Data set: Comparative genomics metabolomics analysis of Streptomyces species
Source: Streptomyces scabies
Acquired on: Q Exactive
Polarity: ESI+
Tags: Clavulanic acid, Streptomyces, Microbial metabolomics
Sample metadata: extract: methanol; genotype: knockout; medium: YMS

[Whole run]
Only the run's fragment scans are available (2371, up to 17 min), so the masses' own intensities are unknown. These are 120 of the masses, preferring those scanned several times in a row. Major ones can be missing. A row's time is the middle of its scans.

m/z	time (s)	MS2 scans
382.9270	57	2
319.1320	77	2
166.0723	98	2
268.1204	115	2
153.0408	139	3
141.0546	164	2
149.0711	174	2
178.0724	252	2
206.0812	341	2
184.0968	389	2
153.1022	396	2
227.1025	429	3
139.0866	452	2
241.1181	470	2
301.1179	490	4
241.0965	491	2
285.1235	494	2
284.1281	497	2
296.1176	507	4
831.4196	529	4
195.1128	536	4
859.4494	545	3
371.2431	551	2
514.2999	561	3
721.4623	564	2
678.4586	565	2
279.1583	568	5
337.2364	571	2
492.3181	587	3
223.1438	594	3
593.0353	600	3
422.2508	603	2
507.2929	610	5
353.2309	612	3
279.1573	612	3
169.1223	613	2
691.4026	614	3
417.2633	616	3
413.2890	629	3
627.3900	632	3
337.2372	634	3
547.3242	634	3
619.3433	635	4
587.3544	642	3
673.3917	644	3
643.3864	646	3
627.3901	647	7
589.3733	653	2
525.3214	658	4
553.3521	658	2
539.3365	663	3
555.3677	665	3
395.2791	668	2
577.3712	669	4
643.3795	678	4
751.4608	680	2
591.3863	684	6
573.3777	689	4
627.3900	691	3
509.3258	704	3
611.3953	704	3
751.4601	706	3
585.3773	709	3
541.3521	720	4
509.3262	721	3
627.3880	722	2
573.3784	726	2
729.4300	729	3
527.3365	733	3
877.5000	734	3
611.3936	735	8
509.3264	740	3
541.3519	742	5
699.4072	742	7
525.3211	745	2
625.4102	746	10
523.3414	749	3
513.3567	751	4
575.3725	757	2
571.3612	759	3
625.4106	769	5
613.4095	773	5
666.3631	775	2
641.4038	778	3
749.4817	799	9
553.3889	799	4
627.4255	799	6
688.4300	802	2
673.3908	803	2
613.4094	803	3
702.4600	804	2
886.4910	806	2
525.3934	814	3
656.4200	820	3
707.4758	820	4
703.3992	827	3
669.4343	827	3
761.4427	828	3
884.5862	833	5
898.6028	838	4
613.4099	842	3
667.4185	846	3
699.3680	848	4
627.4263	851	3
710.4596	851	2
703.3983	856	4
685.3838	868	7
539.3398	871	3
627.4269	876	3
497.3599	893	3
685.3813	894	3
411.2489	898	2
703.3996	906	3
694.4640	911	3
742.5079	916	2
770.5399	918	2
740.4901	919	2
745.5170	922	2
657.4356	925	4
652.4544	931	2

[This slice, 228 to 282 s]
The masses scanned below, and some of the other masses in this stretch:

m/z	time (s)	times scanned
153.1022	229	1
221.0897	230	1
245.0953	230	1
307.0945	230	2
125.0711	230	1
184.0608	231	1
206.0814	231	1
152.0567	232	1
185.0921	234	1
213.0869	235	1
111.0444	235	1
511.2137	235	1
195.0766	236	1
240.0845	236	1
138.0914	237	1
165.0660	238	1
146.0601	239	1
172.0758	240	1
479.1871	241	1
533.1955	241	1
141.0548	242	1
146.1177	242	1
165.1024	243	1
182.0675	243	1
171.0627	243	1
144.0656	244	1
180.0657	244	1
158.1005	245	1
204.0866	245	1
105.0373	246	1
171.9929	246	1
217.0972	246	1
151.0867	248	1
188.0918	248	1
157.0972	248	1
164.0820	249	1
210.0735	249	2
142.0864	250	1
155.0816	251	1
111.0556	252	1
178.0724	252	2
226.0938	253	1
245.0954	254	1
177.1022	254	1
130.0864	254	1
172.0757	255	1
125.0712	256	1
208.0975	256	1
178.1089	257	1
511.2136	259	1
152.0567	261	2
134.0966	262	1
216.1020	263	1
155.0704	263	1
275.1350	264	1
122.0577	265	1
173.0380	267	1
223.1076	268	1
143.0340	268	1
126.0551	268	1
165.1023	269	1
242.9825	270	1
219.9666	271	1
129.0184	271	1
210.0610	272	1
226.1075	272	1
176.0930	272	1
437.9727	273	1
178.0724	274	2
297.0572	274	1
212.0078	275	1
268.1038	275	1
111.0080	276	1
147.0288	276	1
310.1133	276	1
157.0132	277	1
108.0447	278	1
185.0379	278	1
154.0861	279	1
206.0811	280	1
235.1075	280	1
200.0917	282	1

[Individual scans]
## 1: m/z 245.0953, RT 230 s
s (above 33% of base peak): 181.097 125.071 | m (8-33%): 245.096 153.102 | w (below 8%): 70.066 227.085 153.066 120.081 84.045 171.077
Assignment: C10H17N2O3S+; most likely C10H16N2O3S as [M+H]+. No structure assigned. Confidence 0.99. Class: Carboxylic acids and derivatives.
Chance of each structure for C10H16N2O3S [M+H]+: Cyclo(L-Pro-OMet), C[S+]([O-])CCC1NC(=O)C2CCCN2C1=O: 0.38; not listed: 0.62
Fragment ions: 70.066 = C4H8N+; 125.071 = C6H9N2O+; 153.066 = C7H9N2O2+ (loss of C3H8OS); 153.102 = C8H13N2O+ (loss of C2H4O2S); 181.097 = C9H13N2O2+ (loss of CH4OS); 227.085 = C10H15N2O2S+ (loss of H2O); 245.096 = precursor

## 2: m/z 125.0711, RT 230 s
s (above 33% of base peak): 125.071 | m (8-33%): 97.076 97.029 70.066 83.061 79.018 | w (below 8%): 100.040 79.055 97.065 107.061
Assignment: Composition C6H9N2O+; not identified further. Confidence 0.98.
Fragment ions: 70.066 = C4H8N+ (loss of C2HNO); 79.018 = C5H3O+ (loss of CH6N2); 83.061 = C4H7N2+ (loss of C2H2O); 97.076 = C5H9N2+ (loss of CO); 107.061 = C6H7N2+ (loss of H2O); 125.071 = precursor

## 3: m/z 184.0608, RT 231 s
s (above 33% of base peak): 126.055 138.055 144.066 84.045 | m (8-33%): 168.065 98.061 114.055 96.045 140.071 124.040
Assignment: Composition C8H10NO4+; not identified further. Confidence 0.99.
Fragment ions: 84.045 = C4H6NO+; 96.045 = C5H6NO+ (loss of C3H4O3); 98.061 = C5H8NO+ (loss of C3H2O3); 114.055 = C5H8NO2+ (loss of C3H2O2); 124.040 = C6H6NO2+ (loss of C2H4O2); 126.055 = C6H8NO2+ (loss of C2H2O2); 138.055 = C7H8NO2+ (loss of CH2O2); 140.071 = C7H10NO2+ (loss of CO2)

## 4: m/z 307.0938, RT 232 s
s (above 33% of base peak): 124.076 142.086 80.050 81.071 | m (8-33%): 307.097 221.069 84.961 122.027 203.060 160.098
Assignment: By mass alone: 142.086 C7H12NO2+, 124.076 C7H10NO+.

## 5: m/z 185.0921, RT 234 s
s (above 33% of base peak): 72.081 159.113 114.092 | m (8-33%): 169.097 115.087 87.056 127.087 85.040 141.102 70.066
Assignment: Composition C8H13N2O3+; not identified further. Confidence 0.99.
Fragment ions: 70.066 = C4H8N+; 72.081 = C4H10N+; 85.040 = C3H5N2O+; 87.056 = C3H7N2O+ (loss of C5H6O2); 114.092 = C6H12NO+ (loss of C2HNO2); 115.087 = C5H11N2O+ (loss of C3H2O2); 127.087 = C6H11N2O+ (loss of C2H2O2); 141.102 = C7H13N2O+ (loss of CO2)

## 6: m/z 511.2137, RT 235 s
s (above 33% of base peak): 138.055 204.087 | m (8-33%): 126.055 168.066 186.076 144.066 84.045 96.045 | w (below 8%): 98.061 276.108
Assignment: Composition C20H35N2O13+; not identified further. Confidence 1.00. Class: Organooxygen compounds.
Fragment ions: 84.045 = C4H6NO+; 96.045 = C5H6NO+; 98.061 = C5H8NO+; 126.055 = C6H8NO2+; 138.055 = C7H8NO2+; 144.066 = C6H10NO3+; 168.066 = C8H10NO3+; 186.076 = C8H12NO4+; 204.087 = C8H14NO5+; 276.108 = C11H18NO7+

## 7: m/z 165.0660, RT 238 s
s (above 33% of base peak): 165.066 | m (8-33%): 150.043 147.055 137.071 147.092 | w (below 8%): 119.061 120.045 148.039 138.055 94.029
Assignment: Composition C8H9N2O2+; not identified further. Confidence 0.99.
Fragment ions: 94.029 = C5H4NO+ (loss of C3H5NO); 119.061 = C7H7N2+ (loss of CH2O2); 120.045 = C7H6NO+ (loss of CH3NO); 137.071 = C7H9N2O+ (loss of CO); 138.055 = C7H8NO2+ (loss of HCN); 147.055 = C8H7N2O+ (loss of H2O); 148.039 = C8H6NO2+ (loss of NH3); 150.043 = C7H6N2O2+•; 165.066 = precursor

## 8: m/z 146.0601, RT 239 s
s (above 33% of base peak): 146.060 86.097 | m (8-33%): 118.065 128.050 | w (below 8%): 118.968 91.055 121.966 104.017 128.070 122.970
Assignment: Composition C9H8NO+; not identified further.

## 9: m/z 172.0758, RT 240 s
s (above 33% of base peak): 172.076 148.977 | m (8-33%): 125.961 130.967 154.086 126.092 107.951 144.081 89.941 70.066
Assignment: Ion formula probably C11H10NO+. Another ion of the same compound would help confirm this. Some main peaks are unassigned, so the spectrum may be mixed.

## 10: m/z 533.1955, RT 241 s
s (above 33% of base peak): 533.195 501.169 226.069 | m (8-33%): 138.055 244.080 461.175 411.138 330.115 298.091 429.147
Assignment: C20H34N2NaO13+; most likely C20H34N2O13 as [M+Na]+. No structure assigned. Confidence 0.98.
Chance of each structure for C20H34N2O13 [M+Na]+: COC1OC(CO)C(OC2OC(CO)C(O)C(O)C2NC(C)=O)C(OC(C)C(=O)O)C1NC(C)=O (in silico): 0.18; not listed: 0.82
Fragment ions: 138.055 = C7H8NO2+; 226.069 = C8H13NNaO5+; 244.080 = C8H15NNaO6+; 298.091 = C11H17NNaO7+; 411.138 = C16H24N2NaO9+; 461.175 = C17H30N2NaO11+ (loss of C3H4O2); 501.169 = C19H30N2NaO12+ (loss of CH4O); 533.195 = precursor

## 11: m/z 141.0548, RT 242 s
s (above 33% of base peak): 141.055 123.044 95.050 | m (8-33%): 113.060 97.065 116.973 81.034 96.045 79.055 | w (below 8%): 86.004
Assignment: C7H9O3+; most likely C7H8O3 as [M+H]+. No structure assigned. Confidence 0.96.
Fragment ions: 79.055 = C6H7+ (loss of CH2O3); 81.034 = C5H5O+ (loss of C2H4O2); 95.050 = C6H7O+ (loss of CH2O2); 97.065 = C6H9O+ (loss of CO2); 113.060 = C6H9O2+ (loss of CO); 123.044 = C7H7O2+ (loss of H2O); 141.055 = precursor

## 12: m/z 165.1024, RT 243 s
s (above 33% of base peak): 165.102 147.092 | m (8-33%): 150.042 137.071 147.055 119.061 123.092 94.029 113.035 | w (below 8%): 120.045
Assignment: Composition C9H13N2O+; not identified further. Confidence 0.99.
Fragment ions: 94.029 = C5H4NO+ (loss of C4H9N); 119.061 = C7H7N2+ (loss of C2H6O); 120.045 = C7H6NO+ (loss of C2H7N); 123.092 = C7H11N2+ (loss of C2H2O); 137.071 = C7H9N2O+ (loss of C2H4); 147.092 = C9H11N2+ (loss of H2O); 165.102 = precursor

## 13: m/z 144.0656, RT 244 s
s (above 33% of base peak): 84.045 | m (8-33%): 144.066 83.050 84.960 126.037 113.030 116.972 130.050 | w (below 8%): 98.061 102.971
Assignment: Composition C6H10NO3+; not identified further. Confidence 0.99.
Fragment ions: 83.050 = C5H7O+ (loss of CH3NO2); 84.045 = C4H6NO+ (loss of C2H4O2); 98.061 = C5H8NO+ (loss of CH2O2); 130.050 = C5H8NO3+ (loss of CH2); 144.066 = precursor

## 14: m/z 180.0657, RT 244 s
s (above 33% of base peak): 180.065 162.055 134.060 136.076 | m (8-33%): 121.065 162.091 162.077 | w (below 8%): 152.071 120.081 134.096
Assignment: C9H10NO3+; most likely C9H9NO3 as [M+H]+. No structure assigned. Confidence 0.83.
Chance of each structure for C9H9NO3 [M+H]+: N-(4-hydroxyphenyl)-2-oxopropanamide, CC(=O)C(=O)Nc1ccc(O)cc1: 0.29; not listed: 0.71
Fragment ions: 121.065 = C8H9O+ (loss of CHNO2); 134.060 = C8H8NO+ (loss of CH2O2); 136.076 = C8H10NO+ (loss of CO2); 152.071 = C8H10NO2+ (loss of CO); 162.055 = C9H8NO2+ (loss of H2O); 180.065 = precursor

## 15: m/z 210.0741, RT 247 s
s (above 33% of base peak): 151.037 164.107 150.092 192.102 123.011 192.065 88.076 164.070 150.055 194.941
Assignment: Losses from the precursor: CH2O2 to 164.070. By mass alone: 88.076 C4H10NO+.

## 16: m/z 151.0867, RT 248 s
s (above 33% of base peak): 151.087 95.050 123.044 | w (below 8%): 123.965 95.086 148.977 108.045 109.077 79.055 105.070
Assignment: Composition C8H11N2O+; not identified further.

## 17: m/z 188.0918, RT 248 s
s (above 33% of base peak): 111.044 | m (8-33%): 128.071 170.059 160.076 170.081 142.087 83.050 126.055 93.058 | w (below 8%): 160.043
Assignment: C8H14NO4+; most likely C8H13NO4 as [M+H]+. No structure assigned. Confidence 0.89.
Fragment ions: 83.050 = C5H7O+; 111.044 = C6H7O2+ (loss of C2H7NO2); 126.055 = C6H8NO2+ (loss of C2H6O2); 128.071 = C6H10NO2+ (loss of C2H4O2); 142.087 = C7H12NO2+ (loss of CH2O2); 170.081 = C8H12NO3+ (loss of H2O)

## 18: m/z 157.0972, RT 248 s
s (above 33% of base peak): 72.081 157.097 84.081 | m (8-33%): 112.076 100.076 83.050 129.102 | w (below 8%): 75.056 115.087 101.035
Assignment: C7H13N2O2+; most likely C7H12N2O2 as [M+H]+. No structure assigned. Confidence 0.98.
Chance of each structure for C7H12N2O2 [M+H]+: CC(C)C1NC(=O)CNC1=O: 0.10; 3-propylpiperazine-2,5-dione, CCCC1NC(=O)CNC1=O: 0.03; not listed: 0.87
Fragment ions: 72.081 = C4H10N+ (loss of C3H3NO2); 75.056 = C2H7N2O+ (loss of C5H6O); 83.050 = C5H7O+ (loss of C2H6N2O); 84.081 = C5H10N+ (loss of C2H3NO2); 100.076 = C5H10NO+ (loss of C2H3NO); 112.076 = C6H10NO+ (loss of CH3NO); 115.087 = C5H11N2O+ (loss of C2H2O); 129.102 = C6H13N2O+ (loss of CO); 157.097 = precursor

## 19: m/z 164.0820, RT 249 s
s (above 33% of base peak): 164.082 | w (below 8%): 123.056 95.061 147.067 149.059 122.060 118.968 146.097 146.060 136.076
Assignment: Ion formula probably C8H10N3O+. Confidence 0.64.
Fragment ions: 95.061 = C5H7N2+ (loss of C3H3NO); 122.060 = C7H8NO+ (loss of CH2N2); 123.056 = C6H7N2O+ (loss of C2H3N); 149.059 = C7H7N3O+•; 164.082 = precursor

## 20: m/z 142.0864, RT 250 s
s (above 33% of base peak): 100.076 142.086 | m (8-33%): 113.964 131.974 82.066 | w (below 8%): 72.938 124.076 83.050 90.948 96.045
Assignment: Composition C7H12NO2+; not identified further. Confidence 1.00.
Chance of each structure for C7H13NO3 [M+H-H2O]+: C2:0 N-Acyl 5-aminovaleric acid, CC(=O)NCCCCC(=O)O: 0.19; not listed: 0.81
Fragment ions: 82.066 = C5H8N+ (loss of C2H4O2); 83.050 = C5H7O+ (loss of C2H5NO); 100.076 = C5H10NO+ (loss of C2H2O); 124.076 = C7H10NO+ (loss of H2O); 142.086 = precursor

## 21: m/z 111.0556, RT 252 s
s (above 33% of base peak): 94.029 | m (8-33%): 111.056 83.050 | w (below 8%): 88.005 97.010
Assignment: C5H7N2O+; most likely C5H6N2O as [M+H]+. No structure assigned. Confidence 0.95.
Fragment ions: 94.029 = C5H4NO+ (loss of NH3); 111.056 = precursor

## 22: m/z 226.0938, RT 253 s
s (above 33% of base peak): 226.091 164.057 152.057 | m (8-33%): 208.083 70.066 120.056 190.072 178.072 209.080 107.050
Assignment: Losses from the precursor: H2O to 208.083, 2 H2O to 190.072. Ranked ion formulas (unconfirmed): C8H12N5O3+, score 0.82. Top candidate: [M+H]+ of C8H11N5O3. Under C8H12N5O3+: assigned ions: 208.083 C8H10N5O2+, 190.072 C8H8N5O+, 178.072 C7H8N5O+, 164.057 C6H6N5O+, 152.057 C5H6N5O+, 120.056 C6H6N3+, 70.066 C4H8N+.

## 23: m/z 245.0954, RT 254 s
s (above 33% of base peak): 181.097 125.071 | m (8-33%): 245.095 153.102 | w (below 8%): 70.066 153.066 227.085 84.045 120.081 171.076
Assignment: C10H17N2O3S+; most likely C10H16N2O3S as [M+H]+. No structure assigned. Confidence 0.99.
Chance of each structure for C10H16N2O3S [M+H]+: Cyclo(L-Pro-OMet), C[S+]([O-])CCC1NC(=O)C2CCCN2C1=O: 0.38; not listed: 0.62
Fragment ions: 70.066 = C4H8N+; 125.071 = C6H9N2O+; 153.066 = C7H9N2O2+ (loss of C3H8OS); 153.102 = C8H13N2O+ (loss of C2H4O2S); 181.097 = C9H13N2O2+ (loss of CH4OS); 227.085 = C10H15N2O2S+ (loss of H2O); 245.095 = precursor

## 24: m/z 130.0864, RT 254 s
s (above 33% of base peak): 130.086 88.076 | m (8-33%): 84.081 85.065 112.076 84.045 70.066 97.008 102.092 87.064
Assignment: C6H12NO2+; most likely C6H11NO2 as [M+H]+. No structure assigned. Confidence 0.85.
Fragment ions: 70.066 = C4H8N+ (loss of C2H4O2); 84.045 = C4H6NO+ (loss of C2H6O); 84.081 = C5H10N+ (loss of CH2O2); 85.065 = C5H9O+ (loss of CH3NO); 88.076 = C4H10NO+ (loss of C2H2O); 102.092 = C5H12NO+ (loss of CO); 112.076 = C6H10NO+ (loss of H2O); 130.086 = precursor

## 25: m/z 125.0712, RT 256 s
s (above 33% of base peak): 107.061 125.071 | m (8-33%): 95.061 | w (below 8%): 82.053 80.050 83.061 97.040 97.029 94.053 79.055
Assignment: Composition C6H9N2O+; not identified further. Confidence 1.00.
Fragment ions: 80.050 = C5H6N+ (loss of CH3NO); 95.061 = C5H7N2+ (loss of CH2O); 107.061 = C6H7N2+ (loss of H2O); 125.071 = precursor

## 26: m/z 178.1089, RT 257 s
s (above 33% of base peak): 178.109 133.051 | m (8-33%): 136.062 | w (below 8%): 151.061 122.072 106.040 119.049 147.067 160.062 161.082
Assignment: C8H12N5+; most likely C8H11N5 as [M+H]+. No structure assigned. Confidence 0.99.
Chance of each structure for C8H11N5 [M+H]+: 9-propylpurin-6-amine, CCCn1cnc2c(N)ncnc21: 0.11; not listed: 0.89
Fragment ions: 106.040 = C5H4N3+ (loss of C3H8N2); 122.072 = C6H8N3+ (loss of C2H4N2); 133.051 = C6H5N4+ (loss of C2H7N); 136.062 = C5H6N5+ (loss of C3H6); 147.067 = C7H7N4+ (loss of CH5N); 161.082 = C8H9N4+ (loss of NH3); 178.109 = precursor

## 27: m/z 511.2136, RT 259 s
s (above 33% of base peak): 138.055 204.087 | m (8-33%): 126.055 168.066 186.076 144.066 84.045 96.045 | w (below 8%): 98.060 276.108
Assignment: Composition C20H35N2O13+; not identified further. Confidence 1.00. Class: Organooxygen compounds.
Fragment ions: 84.045 = C4H6NO+; 96.045 = C5H6NO+; 98.060 = C5H8NO+; 126.055 = C6H8NO2+; 138.055 = C7H8NO2+; 144.066 = C6H10NO3+; 168.066 = C8H10NO3+; 186.076 = C8H12NO4+; 204.087 = C8H14NO5+; 276.108 = C11H18NO7+

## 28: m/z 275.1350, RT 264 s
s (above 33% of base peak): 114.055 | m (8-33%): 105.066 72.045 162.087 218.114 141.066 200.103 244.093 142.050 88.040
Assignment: C10H19N4O5+; most likely C10H18N4O5 as [M+H]+. No structure assigned. Confidence 0.99.
Fragment ions: 72.045 = C3H6NO+; 88.040 = C3H6NO2+; 105.066 = C3H9N2O2+; 114.055 = C5H8NO2+; 141.066 = C6H9N2O2+; 142.050 = C6H8NO3+; 162.087 = C5H12N3O3+; 200.103 = C8H14N3O3+ (loss of C2H5NO2); 218.114 = C8H16N3O4+ (loss of C2H3NO); 244.093 = C9H14N3O5+ (loss of CH5N)

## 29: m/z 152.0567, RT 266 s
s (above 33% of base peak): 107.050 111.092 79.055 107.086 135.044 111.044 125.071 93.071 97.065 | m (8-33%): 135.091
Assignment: Ion formula probably C5H6N5O+. Some main peaks are unassigned, so the spectrum may be mixed.

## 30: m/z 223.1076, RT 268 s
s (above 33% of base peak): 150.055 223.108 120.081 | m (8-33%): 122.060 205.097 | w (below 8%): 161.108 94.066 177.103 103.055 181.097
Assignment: C11H15N2O3+; most likely C11H14N2O3 as [M+H]+. No structure assigned. Confidence 0.97.
Chance of each structure for C11H14N2O3 [M+H]+: 2-(propanoylamino)-3-pyridin-4-ylpropanoic acid, CCC(=O)NC(Cc1ccncc1)C(=O)O: 0.10; Glycyl-phenylalanine, NCC(=O)NC(Cc1ccccc1)C(=O)O: 0.06; not listed: 0.84
Fragment ions: 94.066 = C6H8N+; 120.081 = C8H10N+; 122.060 = C7H8NO+; 150.055 = C8H8NO2+ (loss of C3H7NO); 161.108 = C10H13N2+ (loss of CH2O3); 205.097 = C11H13N2O2+ (loss of H2O); 223.108 = precursor

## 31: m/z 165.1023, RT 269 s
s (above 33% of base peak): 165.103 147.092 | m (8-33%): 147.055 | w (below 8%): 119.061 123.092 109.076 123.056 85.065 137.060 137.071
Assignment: Composition C9H13N2O+; not identified further. Confidence 0.99.
Fragment ions: 85.065 = C5H9O+ (loss of C4H4N2); 109.076 = C6H9N2+ (loss of C3H4O); 119.061 = C7H7N2+ (loss of C2H6O); 123.056 = C6H7N2O+ (loss of C3H6); 123.092 = C7H11N2+ (loss of C2H2O); 137.071 = C7H9N2O+ (loss of C2H4); 147.092 = C9H11N2+ (loss of H2O); 165.103 = precursor

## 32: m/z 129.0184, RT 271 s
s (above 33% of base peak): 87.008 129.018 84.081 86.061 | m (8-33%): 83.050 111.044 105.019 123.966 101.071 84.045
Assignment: Losses from the precursor: C2H2O to 87.008. By mass alone: 87.008 C3H3O3+.

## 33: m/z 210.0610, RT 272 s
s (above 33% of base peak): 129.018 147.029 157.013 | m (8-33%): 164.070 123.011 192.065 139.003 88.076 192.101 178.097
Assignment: Composition C6H12NO7+; not identified further. Confidence 0.99.
Fragment ions: 129.018 = C5H5O4+; 147.029 = C5H7O5+ (loss of CH5NO2); 157.013 = C6H5O5+ (loss of 2 H2O + NH3)

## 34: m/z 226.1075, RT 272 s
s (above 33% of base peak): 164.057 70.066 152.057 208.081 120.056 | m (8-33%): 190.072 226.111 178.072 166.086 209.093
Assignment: Ion formula probably C11H16NO4+.

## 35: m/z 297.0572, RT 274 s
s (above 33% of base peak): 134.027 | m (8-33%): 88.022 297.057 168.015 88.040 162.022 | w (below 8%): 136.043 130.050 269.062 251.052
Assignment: C9H17N2O5S2+; most likely C9H16N2O5S2 as [M+H]+. No structure assigned. Confidence 0.99.
Chance of each structure for C9H16N2O5S2 [M+H]+: CNC(CSSCC(C(=O)O)N(C)C=O)C(=O)O (in silico): 0.15; not listed: 0.85
Fragment ions: 88.022 = C3H6NS+; 88.040 = C3H6NO2+; 130.050 = C5H8NO3+; 134.027 = C4H8NO2S+; 136.043 = C4H10NO2S+; 162.022 = C5H8NO3S+; 168.015 = C4H10NO2S2+; 251.052 = C8H15N2O3S2+ (loss of CH2O2); 269.062 = C8H17N2O4S2+ (loss of CO); 297.057 = precursor

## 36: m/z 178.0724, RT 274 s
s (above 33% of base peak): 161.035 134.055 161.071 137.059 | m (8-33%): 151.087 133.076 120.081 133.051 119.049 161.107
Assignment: Composition C7H8N5O+; not identified further. This scan alone may not settle the call.

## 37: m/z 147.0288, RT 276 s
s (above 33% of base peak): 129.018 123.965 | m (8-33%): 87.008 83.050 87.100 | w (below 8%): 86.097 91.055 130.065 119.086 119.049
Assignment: C5H7O5+; most likely C5H6O5 as [M+H]+. No structure assigned. Confidence 0.95.
Chance of each structure for C5H6O5 [M+H]+: Acetonedicarboxylic acid, O=C(O)CC(=O)CC(=O)O: 0.38; Alpha-ketoglutaric acid, O=C(O)CCC(=O)C(=O)O: 0.07; not listed: 0.55
Fragment ions: 87.008 = C3H3O3+ (loss of C2H4O2); 129.018 = C5H5O4+ (loss of H2O)

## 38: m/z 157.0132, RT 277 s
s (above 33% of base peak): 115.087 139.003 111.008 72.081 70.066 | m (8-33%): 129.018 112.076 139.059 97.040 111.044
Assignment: Losses from the precursor: H2O to 139.003, CO to 129.018, CH2O2 to 111.008. By mass alone: 129.018 C5H5O4+, 111.008 C5H3O3+.

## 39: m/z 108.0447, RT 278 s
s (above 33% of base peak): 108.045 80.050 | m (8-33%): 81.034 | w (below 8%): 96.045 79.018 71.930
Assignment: Composition C6H6NO+; not identified further. Confidence 0.98.
Fragment ions: 80.050 = C5H6N+ (loss of CO); 81.034 = C5H5O+ (loss of HCN); 108.045 = precursor

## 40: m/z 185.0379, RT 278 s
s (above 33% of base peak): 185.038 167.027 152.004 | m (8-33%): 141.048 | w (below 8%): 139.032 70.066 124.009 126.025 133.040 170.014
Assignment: C7H9N2O2S+; most likely C7H8N2O2S as [M+H]+. No structure assigned. Confidence 0.97.
Chance of each structure for C7H8N2O2S [M+H]+: 3-amino-2-methylsulfanylpyridine-4-carboxylic acid, CSc1nccc(C(=O)O)c1N: 0.10; not listed: 0.90
Fragment ions: 70.066 = C4H8N+; 133.040 = C7H5N2O+; 139.032 = C6H7N2S+ (loss of CH2O2); 141.048 = C6H9N2S+ (loss of CO2); 152.004 = C6H4N2OS+•; 167.027 = C7H7N2OS+ (loss of H2O); 185.038 = precursor

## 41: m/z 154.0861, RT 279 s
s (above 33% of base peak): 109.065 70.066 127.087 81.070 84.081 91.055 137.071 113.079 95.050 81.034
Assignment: Composition C8H12NO2+; not identified further. Confidence 0.98.
Fragment ions: 70.066 = C4H8N+ (loss of C4H4O2); 81.034 = C5H5O+ (loss of C3H7NO); 81.070 = C6H9+ (loss of C2H3NO2); 84.081 = C5H10N+ (loss of C3H2O2); 91.055 = C7H7+ (loss of CH5NO2); 95.050 = C6H7O+ (loss of C2H5NO); 109.065 = C7H9O+ (loss of CH3NO)

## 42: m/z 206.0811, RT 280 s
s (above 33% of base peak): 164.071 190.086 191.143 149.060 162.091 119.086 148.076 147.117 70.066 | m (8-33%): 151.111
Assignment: Ion formula probably C11H12NO3+. Confidence 0.61.
Fragment ions: 70.066 = C4H8N+; 119.086 = C9H11+ (loss of C2HNO3); 148.076 = C9H10NO+ (loss of C2H2O2); 149.060 = C9H9O2+ (loss of C2H3NO); 162.091 = C10H12NO+ (loss of CO2); 164.071 = C9H10NO2+ (loss of C2H2O)

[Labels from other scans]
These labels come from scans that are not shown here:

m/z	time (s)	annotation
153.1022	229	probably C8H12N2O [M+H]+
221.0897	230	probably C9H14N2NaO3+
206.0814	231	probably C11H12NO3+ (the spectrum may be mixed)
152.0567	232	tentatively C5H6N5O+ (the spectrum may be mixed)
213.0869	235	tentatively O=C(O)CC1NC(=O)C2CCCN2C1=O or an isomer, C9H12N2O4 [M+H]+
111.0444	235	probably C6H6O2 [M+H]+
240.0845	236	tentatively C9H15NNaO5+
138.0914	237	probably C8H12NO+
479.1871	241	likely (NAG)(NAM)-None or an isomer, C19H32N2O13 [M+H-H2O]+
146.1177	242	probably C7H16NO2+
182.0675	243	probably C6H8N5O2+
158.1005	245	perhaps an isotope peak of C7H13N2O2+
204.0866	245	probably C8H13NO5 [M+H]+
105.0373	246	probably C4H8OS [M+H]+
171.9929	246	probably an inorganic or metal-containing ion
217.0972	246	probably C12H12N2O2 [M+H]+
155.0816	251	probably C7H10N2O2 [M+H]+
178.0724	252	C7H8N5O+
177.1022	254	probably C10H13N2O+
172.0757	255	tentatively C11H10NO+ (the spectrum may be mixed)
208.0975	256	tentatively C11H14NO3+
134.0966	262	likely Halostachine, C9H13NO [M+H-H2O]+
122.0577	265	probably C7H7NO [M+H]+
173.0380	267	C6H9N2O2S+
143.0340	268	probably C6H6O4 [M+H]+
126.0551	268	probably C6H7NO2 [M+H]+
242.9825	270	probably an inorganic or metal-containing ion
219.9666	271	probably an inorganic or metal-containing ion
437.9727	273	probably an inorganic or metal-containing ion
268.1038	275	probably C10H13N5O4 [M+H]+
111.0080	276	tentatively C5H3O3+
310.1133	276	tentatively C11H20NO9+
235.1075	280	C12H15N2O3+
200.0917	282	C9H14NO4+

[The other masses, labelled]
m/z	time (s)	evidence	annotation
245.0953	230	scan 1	probably C10H16N2O3S [M+H]+
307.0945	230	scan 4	unknown
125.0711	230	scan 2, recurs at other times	C6H9N2O+ (perhaps background, or a peak's tail)
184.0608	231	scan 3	C8H10NO4+
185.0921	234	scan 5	C8H13N2O3+
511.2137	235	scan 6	C20H35N2O13+
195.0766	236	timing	probably [M+H-H2O]+ of the molecule that gives 213.0869 (tentatively O=C(O)CC1NC(=O)C2CCCN2C1=O or an isomer)
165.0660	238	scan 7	C8H9N2O2+
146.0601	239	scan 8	probably C9H8NO+
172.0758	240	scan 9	tentatively C11H10NO+ (the spectrum may be mixed)
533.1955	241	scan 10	probably C20H34N2O13 [M+Na]+
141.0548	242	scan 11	probably C7H8O3 [M+H]+
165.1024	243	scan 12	C9H13N2O+
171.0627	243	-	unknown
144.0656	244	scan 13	C6H10NO3+
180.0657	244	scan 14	probably C9H9NO3 [M+H]+
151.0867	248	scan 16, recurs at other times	probably C8H11N2O+ (perhaps background, or a peak's tail)
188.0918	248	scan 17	probably C8H13NO4 [M+H]+
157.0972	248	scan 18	probably C7H12N2O2 [M+H]+
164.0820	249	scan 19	tentatively C8H10N3O+
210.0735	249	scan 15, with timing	probably [M+Na]+ of the molecule that gives 188.0918 (C8H13NO4)
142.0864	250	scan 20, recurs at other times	C7H12NO2+ (perhaps background, or a peak's tail)
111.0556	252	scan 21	probably C5H6N2O [M+H]+
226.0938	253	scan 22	unknown
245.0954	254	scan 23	probably C10H16N2O3S [M+H]+
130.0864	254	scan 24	probably C6H11NO2 [M+H]+
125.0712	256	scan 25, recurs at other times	C6H9N2O+ (perhaps background, or a peak's tail)
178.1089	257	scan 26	probably C8H11N5 [M+H]+
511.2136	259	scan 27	C20H35N2O13+
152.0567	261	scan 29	tentatively C5H6N5O+ (the spectrum may be mixed)
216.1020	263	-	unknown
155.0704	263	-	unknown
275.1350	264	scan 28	probably C10H18N4O5 [M+H]+
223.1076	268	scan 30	probably C11H14N2O3 [M+H]+
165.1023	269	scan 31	C9H13N2O+
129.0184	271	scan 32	unknown
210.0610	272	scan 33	C6H12NO7+
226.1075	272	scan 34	tentatively C11H16NO4+
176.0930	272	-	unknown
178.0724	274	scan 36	probably C7H8N5O+
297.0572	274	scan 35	probably C9H16N2O5S2 [M+H]+
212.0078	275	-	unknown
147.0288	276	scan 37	probably C5H6O5 [M+H]+
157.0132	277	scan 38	unknown
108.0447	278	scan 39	C6H6NO+
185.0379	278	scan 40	probably C7H8N2O2S [M+H]+
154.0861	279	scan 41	C8H12NO2+
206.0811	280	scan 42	tentatively C11H12NO3+

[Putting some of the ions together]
- At 235 s, 2 masses probably come from one molecule, tentatively O=C(O)CC1NC(=O)C2CCCN2C1=O or an isomer (C9H12N2O4): 213.0869 [M+H]+ and 195.0766 [M+H-H2O]+.
- At 248 s, 2 masses probably come from one molecule, C8H13NO4: 188.0918 [M+H]+ and 210.0735 [M+Na]+.